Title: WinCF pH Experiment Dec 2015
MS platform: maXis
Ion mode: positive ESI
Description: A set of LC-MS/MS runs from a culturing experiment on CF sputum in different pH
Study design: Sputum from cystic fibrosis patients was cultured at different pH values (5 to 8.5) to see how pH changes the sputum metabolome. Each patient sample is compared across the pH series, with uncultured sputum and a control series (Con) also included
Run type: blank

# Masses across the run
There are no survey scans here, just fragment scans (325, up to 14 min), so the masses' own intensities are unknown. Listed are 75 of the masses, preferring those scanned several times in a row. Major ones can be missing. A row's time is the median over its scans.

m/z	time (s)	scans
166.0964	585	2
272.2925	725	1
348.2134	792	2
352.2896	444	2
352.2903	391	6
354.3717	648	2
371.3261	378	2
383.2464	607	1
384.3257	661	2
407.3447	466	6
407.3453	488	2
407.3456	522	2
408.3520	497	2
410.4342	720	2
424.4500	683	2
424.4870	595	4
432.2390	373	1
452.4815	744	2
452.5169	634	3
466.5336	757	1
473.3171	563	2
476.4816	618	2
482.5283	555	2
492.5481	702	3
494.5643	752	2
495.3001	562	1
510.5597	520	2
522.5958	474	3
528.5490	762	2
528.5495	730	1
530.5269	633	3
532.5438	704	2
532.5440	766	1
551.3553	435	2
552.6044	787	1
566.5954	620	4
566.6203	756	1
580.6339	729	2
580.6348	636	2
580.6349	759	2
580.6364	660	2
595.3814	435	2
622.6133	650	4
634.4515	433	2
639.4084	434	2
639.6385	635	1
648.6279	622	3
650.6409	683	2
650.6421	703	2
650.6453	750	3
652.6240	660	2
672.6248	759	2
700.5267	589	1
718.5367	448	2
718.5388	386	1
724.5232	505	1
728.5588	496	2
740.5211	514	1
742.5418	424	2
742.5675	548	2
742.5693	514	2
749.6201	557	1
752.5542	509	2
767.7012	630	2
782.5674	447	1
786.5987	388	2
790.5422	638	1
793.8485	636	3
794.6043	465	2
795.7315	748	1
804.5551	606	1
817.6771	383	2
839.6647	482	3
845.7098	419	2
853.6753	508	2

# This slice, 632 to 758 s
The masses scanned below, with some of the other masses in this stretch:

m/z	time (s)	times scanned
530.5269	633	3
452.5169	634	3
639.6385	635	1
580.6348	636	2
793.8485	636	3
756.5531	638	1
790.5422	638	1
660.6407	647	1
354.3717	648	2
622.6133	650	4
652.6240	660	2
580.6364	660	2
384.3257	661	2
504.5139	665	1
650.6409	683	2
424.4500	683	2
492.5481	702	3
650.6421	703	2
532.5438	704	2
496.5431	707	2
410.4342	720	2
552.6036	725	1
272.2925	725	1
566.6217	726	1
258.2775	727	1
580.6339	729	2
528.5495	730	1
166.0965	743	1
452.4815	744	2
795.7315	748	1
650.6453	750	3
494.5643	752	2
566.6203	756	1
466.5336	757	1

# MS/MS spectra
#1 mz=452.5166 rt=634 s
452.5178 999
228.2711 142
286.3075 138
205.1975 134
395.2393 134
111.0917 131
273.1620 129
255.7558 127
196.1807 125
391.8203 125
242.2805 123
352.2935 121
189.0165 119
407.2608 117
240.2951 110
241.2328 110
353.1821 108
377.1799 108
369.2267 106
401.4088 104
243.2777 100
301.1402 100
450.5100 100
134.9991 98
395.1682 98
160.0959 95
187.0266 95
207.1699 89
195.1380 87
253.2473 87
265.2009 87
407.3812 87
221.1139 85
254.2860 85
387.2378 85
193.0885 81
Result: Ion formula probably C31H66N+. A better scan would help confirm this. Some main peaks are unassigned, so the spectrum may be mixed.

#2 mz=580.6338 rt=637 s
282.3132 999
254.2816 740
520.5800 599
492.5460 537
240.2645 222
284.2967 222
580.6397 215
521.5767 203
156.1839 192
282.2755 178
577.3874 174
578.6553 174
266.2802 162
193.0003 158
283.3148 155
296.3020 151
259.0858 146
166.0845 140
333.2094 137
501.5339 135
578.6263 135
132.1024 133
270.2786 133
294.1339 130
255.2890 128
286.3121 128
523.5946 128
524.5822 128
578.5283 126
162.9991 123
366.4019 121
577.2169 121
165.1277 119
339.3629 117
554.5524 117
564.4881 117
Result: Ion formula probably C39H82NO+.

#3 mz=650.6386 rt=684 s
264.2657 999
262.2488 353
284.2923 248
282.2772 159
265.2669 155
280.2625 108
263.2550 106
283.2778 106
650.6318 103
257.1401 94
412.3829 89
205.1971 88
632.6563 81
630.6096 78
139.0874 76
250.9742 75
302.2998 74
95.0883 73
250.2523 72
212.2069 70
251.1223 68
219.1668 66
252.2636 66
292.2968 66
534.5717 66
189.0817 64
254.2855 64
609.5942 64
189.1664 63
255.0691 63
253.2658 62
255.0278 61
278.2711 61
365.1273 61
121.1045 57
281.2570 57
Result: Level 3: Cer 18:1;O2/24:0 | C42H83NO3 | [M+H]+.
Peak assignments: 250.2523 C17H32N+; 264.2657 C18H34N+; 280.2625 C18H34NO+; 282.2772 C18H36NO+; 284.2923 C18H38NO+; 292.2968 C20H38N+

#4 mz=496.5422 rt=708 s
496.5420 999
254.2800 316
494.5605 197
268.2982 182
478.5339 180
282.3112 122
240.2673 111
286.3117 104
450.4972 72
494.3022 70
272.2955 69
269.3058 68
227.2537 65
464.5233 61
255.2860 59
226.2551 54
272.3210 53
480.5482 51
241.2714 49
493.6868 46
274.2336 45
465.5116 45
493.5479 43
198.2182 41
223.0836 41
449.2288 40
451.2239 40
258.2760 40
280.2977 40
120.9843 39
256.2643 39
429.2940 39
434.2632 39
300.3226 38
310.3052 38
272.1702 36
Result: Ion formula probably C33H70NO+.

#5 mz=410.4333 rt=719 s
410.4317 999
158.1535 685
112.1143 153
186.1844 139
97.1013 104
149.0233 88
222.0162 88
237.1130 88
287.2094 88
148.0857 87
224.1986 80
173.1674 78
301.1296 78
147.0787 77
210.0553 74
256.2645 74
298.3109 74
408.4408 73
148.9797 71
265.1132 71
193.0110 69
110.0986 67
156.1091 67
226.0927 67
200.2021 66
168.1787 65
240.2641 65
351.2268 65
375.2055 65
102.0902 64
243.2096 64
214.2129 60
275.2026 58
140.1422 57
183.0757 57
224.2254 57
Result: Ion formula probably C27H56NO+.

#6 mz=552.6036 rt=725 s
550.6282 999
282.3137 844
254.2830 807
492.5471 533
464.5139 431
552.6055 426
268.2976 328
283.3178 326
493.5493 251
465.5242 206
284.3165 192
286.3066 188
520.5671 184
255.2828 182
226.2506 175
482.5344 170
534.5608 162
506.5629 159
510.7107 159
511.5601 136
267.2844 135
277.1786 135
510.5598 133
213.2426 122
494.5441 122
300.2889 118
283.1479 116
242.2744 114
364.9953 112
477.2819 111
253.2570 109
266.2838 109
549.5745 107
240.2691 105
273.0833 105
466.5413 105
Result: Losses from the precursor: C3H6 to 510.5598, C2H6O to 506.5629. Formula: undetermined. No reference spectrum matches.

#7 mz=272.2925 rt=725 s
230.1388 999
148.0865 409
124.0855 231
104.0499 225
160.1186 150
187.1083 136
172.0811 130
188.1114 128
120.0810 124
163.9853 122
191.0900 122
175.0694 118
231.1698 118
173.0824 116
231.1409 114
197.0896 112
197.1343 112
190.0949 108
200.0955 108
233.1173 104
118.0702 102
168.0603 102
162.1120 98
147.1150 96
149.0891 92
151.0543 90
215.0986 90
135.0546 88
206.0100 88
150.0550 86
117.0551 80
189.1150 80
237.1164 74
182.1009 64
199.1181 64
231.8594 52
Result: Formula: undetermined. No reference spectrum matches.

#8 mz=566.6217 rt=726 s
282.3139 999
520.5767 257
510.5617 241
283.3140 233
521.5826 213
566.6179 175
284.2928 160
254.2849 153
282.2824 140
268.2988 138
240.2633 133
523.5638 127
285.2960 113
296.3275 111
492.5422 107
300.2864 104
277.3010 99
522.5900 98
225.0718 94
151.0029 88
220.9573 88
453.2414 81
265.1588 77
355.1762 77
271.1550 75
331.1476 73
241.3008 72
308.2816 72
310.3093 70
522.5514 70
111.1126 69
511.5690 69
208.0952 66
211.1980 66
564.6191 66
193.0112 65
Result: Ion formula probably C38H80NO+. Estimated probability 0.57.
Peak assignments: 254.2849 C17H36N+; 268.2988 C18H38N+; 282.3139 C19H40N+; 284.2928 C18H38NO+; 510.5617 C34H72NO+; 520.5767 C36H74N+; 566.6179 precursor

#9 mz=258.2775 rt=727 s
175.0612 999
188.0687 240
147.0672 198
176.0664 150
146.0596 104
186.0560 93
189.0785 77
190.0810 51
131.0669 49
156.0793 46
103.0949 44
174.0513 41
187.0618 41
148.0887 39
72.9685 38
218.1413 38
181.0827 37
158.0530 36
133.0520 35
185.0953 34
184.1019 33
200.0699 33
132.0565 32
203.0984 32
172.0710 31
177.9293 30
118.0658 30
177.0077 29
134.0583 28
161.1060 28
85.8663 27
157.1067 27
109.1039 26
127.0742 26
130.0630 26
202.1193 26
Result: Ion formula probably C16H36NO+. A better scan would help confirm this. Some main peaks are unassigned, so the spectrum may be mixed.

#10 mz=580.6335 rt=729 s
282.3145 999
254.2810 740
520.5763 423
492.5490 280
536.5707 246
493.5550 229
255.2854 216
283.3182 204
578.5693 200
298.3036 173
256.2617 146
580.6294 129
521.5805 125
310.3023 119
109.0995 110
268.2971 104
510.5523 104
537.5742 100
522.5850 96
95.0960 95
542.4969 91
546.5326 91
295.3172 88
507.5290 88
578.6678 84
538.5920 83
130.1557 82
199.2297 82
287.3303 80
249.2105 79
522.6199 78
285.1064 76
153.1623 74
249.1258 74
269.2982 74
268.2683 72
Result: Ion formula probably C39H82NO+. A better scan would help confirm this. Estimated probability 0.80.
Peak assignments: 153.1623 C11H21+; 256.2617 C16H34NO+; 268.2971 C18H38N+; 282.3145 C19H40N+; 492.5490 C34H70N+; 520.5763 C36H74N+; 536.5707 C36H74NO+; 538.5920 C36H76NO+

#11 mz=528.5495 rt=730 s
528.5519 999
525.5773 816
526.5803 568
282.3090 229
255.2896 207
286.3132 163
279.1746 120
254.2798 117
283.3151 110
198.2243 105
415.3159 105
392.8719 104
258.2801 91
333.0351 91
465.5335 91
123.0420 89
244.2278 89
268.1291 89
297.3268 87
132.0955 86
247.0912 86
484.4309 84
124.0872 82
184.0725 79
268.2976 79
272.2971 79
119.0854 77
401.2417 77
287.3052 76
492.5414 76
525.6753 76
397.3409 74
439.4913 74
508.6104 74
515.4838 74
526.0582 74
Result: Small ions: 119.0854 C9H11+. Formula: undetermined. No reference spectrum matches.

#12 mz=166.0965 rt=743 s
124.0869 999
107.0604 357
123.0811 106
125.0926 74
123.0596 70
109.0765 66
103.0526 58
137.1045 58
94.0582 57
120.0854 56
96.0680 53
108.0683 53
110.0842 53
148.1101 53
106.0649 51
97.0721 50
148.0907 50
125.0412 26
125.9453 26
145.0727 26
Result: Ion C8H12N3O+, likely [M+H]+ of C8H11N3O; structure open. Estimated probability 0.92.
Possible structures for C8H11N3O [M+H]+ (probability): N-(4,6-dimethylpyrimidin-2-yl)acetamide, CC(=O)Nc1nc(C)cc(C)n1: 18%; other: 82%
Peak assignments: 106.0649 C7H8N+; 107.0604 C6H7N2+; 109.0765 C6H9N2+; 124.0869 C6H10N3+

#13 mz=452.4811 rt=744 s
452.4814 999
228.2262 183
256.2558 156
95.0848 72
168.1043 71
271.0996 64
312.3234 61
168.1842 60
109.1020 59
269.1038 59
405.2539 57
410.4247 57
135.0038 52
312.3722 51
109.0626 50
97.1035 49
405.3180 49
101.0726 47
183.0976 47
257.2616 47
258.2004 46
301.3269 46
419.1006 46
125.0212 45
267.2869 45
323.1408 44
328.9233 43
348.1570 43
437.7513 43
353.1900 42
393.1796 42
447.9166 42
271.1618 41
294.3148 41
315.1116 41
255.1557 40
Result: Ion formula probably C30H62NO+. A better scan would help confirm this.

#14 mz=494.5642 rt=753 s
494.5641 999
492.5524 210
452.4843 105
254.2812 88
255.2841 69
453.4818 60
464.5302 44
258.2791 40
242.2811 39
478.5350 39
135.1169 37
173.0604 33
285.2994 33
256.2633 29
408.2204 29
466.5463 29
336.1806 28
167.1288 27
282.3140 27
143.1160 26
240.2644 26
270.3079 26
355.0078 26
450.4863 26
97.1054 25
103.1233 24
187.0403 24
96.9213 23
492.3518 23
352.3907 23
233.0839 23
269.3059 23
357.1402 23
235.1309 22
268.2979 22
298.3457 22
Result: Ion formula probably C34H72N+.

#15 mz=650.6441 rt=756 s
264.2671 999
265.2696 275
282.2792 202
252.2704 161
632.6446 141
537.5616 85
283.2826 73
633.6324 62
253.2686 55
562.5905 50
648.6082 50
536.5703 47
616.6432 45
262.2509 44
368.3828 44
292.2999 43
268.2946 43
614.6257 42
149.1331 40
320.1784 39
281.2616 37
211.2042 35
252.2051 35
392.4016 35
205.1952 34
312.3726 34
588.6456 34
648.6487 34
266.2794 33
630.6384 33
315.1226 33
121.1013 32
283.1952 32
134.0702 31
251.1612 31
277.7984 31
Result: Fragments are those of a ceramide. Mass fits Cer 18:1;O2/24:0, C42H83NO3, as [M+H]+.
Peak assignments: 262.2509 C18H32N+; 264.2671 C18H34N+; 282.2792 C18H36NO+; 292.2999 C20H38N+; 537.5616 C36H73O2+; 562.5905 C38H76NO+

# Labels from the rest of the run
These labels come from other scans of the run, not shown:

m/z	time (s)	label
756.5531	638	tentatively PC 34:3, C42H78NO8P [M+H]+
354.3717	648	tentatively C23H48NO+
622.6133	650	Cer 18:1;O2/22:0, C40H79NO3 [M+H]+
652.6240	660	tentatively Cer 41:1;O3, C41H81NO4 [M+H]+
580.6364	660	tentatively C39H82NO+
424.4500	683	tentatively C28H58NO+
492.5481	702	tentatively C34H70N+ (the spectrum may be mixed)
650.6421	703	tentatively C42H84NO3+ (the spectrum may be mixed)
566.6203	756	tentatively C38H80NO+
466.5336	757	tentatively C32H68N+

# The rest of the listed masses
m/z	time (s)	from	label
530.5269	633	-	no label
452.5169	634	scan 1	tentatively C31H66N+ (the spectrum may be mixed)
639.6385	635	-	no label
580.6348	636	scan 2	tentatively C39H82NO+
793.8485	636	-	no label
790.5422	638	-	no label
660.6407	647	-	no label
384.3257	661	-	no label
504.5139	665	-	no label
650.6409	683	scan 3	Cer 18:1;O2/24:0, C42H83NO3 [M+H]+
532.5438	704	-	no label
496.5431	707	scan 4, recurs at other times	tentatively C33H70NO+ (perhaps background, or a peak's tail)
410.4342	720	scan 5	tentatively C27H56NO+
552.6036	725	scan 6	no label
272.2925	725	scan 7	no label
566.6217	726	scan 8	tentatively C38H80NO+
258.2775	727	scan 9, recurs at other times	tentatively C16H36NO+ (the spectrum may be mixed) (perhaps background, or a peak's tail)
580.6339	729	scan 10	tentatively C39H82NO+
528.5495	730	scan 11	no label
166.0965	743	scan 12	probably C8H11N3O [M+H]+
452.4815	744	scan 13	tentatively C30H62NO+
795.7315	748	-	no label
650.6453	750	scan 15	Cer 18:1;O2/24:0, C42H83NO3 [M+H]+
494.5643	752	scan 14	tentatively C34H72N+